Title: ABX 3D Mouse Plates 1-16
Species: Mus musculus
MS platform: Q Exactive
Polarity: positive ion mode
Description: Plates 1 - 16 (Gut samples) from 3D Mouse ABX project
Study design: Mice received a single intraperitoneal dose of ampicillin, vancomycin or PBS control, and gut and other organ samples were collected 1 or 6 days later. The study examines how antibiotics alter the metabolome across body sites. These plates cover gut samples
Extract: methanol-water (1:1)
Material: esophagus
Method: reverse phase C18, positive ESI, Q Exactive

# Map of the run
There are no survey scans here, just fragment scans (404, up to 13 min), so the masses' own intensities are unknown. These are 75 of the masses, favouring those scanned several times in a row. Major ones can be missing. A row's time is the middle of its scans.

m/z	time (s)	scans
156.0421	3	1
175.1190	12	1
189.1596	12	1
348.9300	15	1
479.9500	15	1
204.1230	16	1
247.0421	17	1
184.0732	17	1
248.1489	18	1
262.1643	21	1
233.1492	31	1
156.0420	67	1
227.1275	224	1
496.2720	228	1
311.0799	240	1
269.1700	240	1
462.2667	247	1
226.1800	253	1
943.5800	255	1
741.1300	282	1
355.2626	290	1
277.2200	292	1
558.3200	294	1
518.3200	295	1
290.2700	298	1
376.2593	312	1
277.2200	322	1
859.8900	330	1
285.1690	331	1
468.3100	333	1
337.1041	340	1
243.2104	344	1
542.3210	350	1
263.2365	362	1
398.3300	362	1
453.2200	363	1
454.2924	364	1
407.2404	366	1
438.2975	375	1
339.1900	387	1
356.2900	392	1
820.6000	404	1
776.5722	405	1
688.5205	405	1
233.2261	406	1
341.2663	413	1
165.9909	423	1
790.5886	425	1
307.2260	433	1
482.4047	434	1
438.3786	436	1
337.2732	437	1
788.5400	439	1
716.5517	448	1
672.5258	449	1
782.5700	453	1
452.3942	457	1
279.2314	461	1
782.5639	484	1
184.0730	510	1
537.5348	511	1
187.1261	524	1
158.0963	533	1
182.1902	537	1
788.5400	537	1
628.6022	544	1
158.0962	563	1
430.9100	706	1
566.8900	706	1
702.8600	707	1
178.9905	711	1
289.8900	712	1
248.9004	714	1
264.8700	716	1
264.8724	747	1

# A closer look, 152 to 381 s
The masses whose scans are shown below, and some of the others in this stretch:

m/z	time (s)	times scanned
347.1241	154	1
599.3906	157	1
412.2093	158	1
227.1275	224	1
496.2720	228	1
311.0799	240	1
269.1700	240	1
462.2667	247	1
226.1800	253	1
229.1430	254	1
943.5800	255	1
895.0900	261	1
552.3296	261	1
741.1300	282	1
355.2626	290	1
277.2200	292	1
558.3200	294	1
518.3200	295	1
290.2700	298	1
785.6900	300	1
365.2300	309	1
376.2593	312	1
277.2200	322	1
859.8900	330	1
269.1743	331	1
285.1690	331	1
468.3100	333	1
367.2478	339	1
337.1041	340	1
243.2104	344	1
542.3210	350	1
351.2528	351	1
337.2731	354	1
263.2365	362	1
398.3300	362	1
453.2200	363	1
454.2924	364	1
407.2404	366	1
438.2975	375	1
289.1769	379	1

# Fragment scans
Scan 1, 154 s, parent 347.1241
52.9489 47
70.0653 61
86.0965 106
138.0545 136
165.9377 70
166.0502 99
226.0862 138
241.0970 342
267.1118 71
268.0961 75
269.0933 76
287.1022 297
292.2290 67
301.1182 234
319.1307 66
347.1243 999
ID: Ion C17H19N2O6+, likely [M+H]+ of C17H18N2O6; structure open.
Fragment ions:
347.1243 C17H19N2O6+ precursor
301.1182 C16H17N2O4+
287.1022 C15H15N2O4+
269.0933 C15H13N2O3+
268.0961 C16H14NO3+
267.1118 C16H15N2O2+
241.0970 C14H13N2O2+
226.0862 C14H12NO2+
166.0502 C8H8NO3+
138.0545 C7H8NO2+
86.0965 C5H12N+
70.0653 C4H8N+

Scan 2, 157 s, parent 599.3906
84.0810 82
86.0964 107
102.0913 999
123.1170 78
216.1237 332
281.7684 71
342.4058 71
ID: Best ion formula, uncertain: C27H51N8O7+. A better scan would help confirm this.
Fragment ions:
123.1170 C9H15+
102.0913 C5H12NO+
86.0964 C5H12N+
84.0810 C5H10N+

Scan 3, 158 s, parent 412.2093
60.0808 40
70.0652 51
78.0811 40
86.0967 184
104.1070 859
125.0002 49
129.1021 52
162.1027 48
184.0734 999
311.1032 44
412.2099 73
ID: Tentatively the lipid LPC 9:1;O (C17H34NO8P, [M+H]+).
Fragment ions:
412.2099 C17H35NO8P+ precursor
184.0734 C5H15NO4P+
125.0002 C2H6O4P+
104.1070 C5H14NO+
86.0967 C5H12N+
70.0652 C4H8N+

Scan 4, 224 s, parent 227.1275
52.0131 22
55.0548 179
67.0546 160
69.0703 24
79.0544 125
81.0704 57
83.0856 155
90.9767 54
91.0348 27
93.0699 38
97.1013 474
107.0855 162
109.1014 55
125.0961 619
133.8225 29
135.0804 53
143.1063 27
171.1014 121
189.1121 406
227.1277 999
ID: The ion is C12H19O4+.
Fragment ions:
227.1277 C12H19O4+ precursor
189.1121 C9H17O4+
171.1014 C9H15O3+
143.1063 C8H15O2+
135.0804 C9H11O+
125.0961 C8H13O+
109.1014 C8H13+
107.0855 C8H11+
97.1013 C7H13+
93.0699 C7H9+
83.0856 C6H11+
81.0704 C6H9+
79.0544 C6H7+
67.0546 C5H7+
55.0548 C4H7+

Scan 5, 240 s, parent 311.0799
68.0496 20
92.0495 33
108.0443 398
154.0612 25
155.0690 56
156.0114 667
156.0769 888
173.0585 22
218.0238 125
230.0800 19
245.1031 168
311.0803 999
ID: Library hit: Sulfadimethoxine; C12H14N4O4S; [M+H]+; COc1cc(NS(=O)(=O)c2ccc(N)cc2)nc(OC)n1.
Fragment ions:
311.0803 C12H15N4O4S+ precursor
245.1031 C12H13N4O2+
218.0238 C6H8N3O4S+ (*S(=O)(=O)Nc1cc(OC)nc(OC)n1)
156.0769 C6H10N3O2+ (*Nc1cc(OC)nc(OC)n1)
156.0114 C6H6NO2S+ (*S(=O)(=O)c1ccc(N)cc1)
154.0612 C6H8N3O2+ (*Nc1cc(OC)nc(OC)n1)
108.0443 C6H6NO+
92.0495 C6H6N+ (*c1ccc(N)cc1)

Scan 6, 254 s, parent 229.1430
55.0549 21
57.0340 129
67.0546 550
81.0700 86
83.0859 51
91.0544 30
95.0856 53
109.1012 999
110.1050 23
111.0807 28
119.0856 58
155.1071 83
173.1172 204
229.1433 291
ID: Ion C12H21O4+, likely [M+H]+ of C12H20O4; structure open.
Fragment ions:
229.1433 C12H21O4+ precursor
173.1172 C9H17O3+
155.1071 C9H15O2+
119.0856 C9H11+
109.1012 C8H13+
95.0856 C7H11+
83.0859 C6H11+
81.0700 C6H9+
67.0546 C5H7+
57.0340 C3H5O+

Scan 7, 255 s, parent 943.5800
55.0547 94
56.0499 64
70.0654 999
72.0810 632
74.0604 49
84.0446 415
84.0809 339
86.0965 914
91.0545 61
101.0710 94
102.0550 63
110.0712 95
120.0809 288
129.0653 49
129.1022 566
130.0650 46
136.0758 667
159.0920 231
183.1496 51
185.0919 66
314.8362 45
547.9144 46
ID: By mass alone: 159.0920 C10H11N2+, 136.0758 C8H10NO+, 129.1022 C6H13N2O+, 120.0809 C8H10N+, 110.0712 C5H8N3+, 102.0550 C4H8NO2+, 101.0710 C4H9N2O+, 91.0545 C7H7+, 86.0965 C5H12N+, 84.0809 C5H10N+, 84.0446 C4H6NO+, 72.0810 C4H10N+, 70.0654 C4H8N+, 56.0499 C3H6N+, 55.0547 C4H7+. Possible markers: 159.0920 (tryptophan immonium), 136.0758 (tyrosine immonium), 120.0809 (phenylalanine immonium).

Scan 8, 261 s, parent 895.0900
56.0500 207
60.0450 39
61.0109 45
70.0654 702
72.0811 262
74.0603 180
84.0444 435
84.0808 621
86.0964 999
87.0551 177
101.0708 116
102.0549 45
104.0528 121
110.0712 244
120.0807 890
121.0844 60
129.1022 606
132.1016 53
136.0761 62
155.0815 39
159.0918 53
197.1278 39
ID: By mass alone: 159.0918 C10H11N2+, 136.0761 C8H10NO+, 129.1022 C6H13N2O+, 120.0807 C8H10N+, 110.0712 C5H8N3+, 101.0708 C4H9N2O+, 87.0551 C3H7N2O+, 86.0964 C5H12N+, 84.0808 C5H10N+, 84.0444 C4H6NO+, 74.0603 C3H8NO+, 72.0811 C4H10N+, 70.0654 C4H8N+, 56.0500 C3H6N+. Possible markers: 120.0807 (phenylalanine immonium), 110.0712 (histidine immonium), 86.0964 (leucine or isoleucine immonium).

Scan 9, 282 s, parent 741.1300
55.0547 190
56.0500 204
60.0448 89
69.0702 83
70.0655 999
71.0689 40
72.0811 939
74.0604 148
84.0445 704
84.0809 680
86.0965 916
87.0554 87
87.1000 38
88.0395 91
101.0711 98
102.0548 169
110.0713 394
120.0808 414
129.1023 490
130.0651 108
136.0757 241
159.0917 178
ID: By mass alone: 159.0917 C10H11N2+, 136.0757 C8H10NO+, 130.0651 C9H8N+, 129.1023 C6H13N2O+, 120.0808 C8H10N+, 110.0713 C5H8N3+, 102.0548 C4H8NO2+, 101.0711 C4H9N2O+, 88.0395 C3H6NO2+, 87.0554 C3H7N2O+, 86.0965 C5H12N+, 84.0809 C5H10N+, 84.0445 C4H6NO+, 74.0604 C3H8NO+, 72.0811 C4H10N+, 70.0655 C4H8N+, 69.0702 C5H9+, 60.0448 C2H6NO+, 56.0500 C3H6N+, 55.0547 C4H7+. Possible markers: 159.0917 (tryptophan immonium), 136.0757 (tyrosine immonium), 120.0808 (phenylalanine immonium).

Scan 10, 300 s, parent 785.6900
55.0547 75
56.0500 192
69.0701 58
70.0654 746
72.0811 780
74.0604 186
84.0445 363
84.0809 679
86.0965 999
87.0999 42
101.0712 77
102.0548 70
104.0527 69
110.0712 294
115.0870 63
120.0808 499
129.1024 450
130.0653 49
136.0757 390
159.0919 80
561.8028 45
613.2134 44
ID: By mass alone: 159.0919 C10H11N2+, 136.0757 C8H10NO+, 129.1024 C6H13N2O+, 120.0808 C8H10N+, 115.0870 C5H11N2O+, 110.0712 C5H8N3+, 102.0548 C4H8NO2+, 101.0712 C4H9N2O+, 86.0965 C5H12N+, 84.0809 C5H10N+, 84.0445 C4H6NO+, 74.0604 C3H8NO+, 72.0811 C4H10N+, 70.0654 C4H8N+, 69.0701 C5H9+, 56.0500 C3H6N+, 55.0547 C4H7+. Possible markers: 136.0757 (tyrosine immonium), 120.0808 (phenylalanine immonium), 110.0712 (histidine immonium).

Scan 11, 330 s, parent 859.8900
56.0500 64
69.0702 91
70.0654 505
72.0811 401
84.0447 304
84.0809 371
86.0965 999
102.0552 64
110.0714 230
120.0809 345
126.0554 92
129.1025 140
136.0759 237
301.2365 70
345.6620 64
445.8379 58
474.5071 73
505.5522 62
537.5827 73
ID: By mass alone: 136.0759 C8H10NO+, 129.1025 C6H13N2O+, 126.0554 C6H8NO2+, 120.0809 C8H10N+, 102.0552 C4H8NO2+, 86.0965 C5H12N+, 84.0809 C5H10N+, 84.0447 C4H6NO+, 72.0811 C4H10N+, 70.0654 C4H8N+, 69.0702 C5H9+, 56.0500 C3H6N+. Possible markers: 136.0759 (tyrosine immonium), 120.0809 (phenylalanine immonium), 86.0965 (leucine or isoleucine immonium).

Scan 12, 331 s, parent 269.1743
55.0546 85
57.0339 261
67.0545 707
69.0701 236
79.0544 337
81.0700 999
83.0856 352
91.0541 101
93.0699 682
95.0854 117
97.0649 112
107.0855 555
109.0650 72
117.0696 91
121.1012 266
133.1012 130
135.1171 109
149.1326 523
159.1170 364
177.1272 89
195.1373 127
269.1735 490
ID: The ion is C15H25O4+.
Fragment ions:
269.1735 C15H25O4+ precursor
195.1373 C12H19O2+
177.1272 C12H17O+
159.1170 C12H15+
149.1326 C11H17+
135.1171 C10H15+
133.1012 C10H13+
121.1012 C9H13+
117.0696 C9H9+
109.0650 C7H9O+
107.0855 C8H11+
97.0649 C6H9O+
95.0854 C7H11+
93.0699 C7H9+
91.0541 C7H7+
83.0856 C6H11+
81.0700 C6H9+
79.0544 C6H7+
69.0701 C5H9+
67.0545 C5H7+
57.0339 C3H5O+
55.0546 C4H7+

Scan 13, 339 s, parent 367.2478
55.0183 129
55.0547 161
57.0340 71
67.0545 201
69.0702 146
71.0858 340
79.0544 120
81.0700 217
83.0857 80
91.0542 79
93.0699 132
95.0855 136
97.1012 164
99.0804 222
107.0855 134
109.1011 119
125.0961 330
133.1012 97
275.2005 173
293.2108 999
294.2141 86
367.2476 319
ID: The ion is C21H35O5+.
Fragment ions:
367.2476 C21H35O5+ precursor
293.2108 C18H29O3+
275.2005 C18H27O2+
133.1012 C10H13+
125.0961 C8H13O+
109.1011 C8H13+
107.0855 C8H11+
99.0804 C6H11O+
97.1012 C7H13+
95.0855 C7H11+
93.0699 C7H9+
91.0542 C7H7+
83.0857 C6H11+
81.0700 C6H9+
79.0544 C6H7+
71.0858 C5H11+
69.0702 C5H9+
67.0545 C5H7+
57.0340 C3H5O+
55.0547 C4H7+
55.0183 C3H3O+

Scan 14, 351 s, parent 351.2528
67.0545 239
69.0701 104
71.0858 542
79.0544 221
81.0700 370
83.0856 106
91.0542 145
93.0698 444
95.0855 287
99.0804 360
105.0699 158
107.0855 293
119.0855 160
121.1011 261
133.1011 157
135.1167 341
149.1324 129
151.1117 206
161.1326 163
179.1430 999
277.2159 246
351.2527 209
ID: The ion is C21H35O4+.
Fragment ions:
351.2527 C21H35O4+ precursor
277.2159 C18H29O2+
179.1430 C12H19O+
161.1326 C12H17+
151.1117 C10H15O+
149.1324 C11H17+
135.1167 C10H15+
133.1011 C10H13+
121.1011 C9H13+
119.0855 C9H11+
107.0855 C8H11+
105.0699 C8H9+
99.0804 C6H11O+
95.0855 C7H11+
93.0698 C7H9+
91.0542 C7H7+
83.0856 C6H11+
81.0700 C6H9+
79.0544 C6H7+
71.0858 C5H11+
69.0701 C5H9+
67.0545 C5H7+

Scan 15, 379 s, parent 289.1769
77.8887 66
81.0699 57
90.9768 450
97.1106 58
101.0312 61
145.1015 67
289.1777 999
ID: The ion is C16H26NaO3+. This ion alone may not settle the call.

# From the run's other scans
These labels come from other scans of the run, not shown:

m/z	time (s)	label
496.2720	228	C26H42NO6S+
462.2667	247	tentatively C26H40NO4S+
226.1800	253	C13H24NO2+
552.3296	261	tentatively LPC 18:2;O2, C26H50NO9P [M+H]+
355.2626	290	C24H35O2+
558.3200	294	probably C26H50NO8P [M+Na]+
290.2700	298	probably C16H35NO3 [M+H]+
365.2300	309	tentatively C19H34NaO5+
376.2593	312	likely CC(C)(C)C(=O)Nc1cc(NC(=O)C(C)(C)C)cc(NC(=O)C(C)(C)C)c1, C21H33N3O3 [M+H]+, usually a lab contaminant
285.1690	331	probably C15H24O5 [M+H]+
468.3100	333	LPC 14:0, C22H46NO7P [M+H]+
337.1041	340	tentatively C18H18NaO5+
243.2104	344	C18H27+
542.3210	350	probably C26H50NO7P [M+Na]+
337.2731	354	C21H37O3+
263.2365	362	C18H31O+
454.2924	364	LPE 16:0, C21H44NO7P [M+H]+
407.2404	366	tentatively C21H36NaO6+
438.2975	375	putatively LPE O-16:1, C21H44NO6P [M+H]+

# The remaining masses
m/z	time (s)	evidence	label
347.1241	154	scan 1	probably C17H18N2O6 [M+H]+
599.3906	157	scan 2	tentatively C27H51N8O7+
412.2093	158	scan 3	tentatively LPC 9:1;O, C17H34NO8P [M+H]+
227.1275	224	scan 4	C12H19O4+
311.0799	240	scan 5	putatively Sulfadimethoxine, C12H14N4O4S [M+H]+, often an added standard
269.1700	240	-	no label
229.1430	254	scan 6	probably C12H20O4 [M+H]+
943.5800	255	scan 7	no label
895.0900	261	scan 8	no label
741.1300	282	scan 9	no label
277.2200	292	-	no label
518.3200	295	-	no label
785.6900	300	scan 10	no label
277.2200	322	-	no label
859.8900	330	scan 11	no label
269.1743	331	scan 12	C15H25O4+
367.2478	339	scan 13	C21H35O5+
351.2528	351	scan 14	C21H35O4+
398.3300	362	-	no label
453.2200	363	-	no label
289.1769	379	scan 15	probably C16H26NaO3+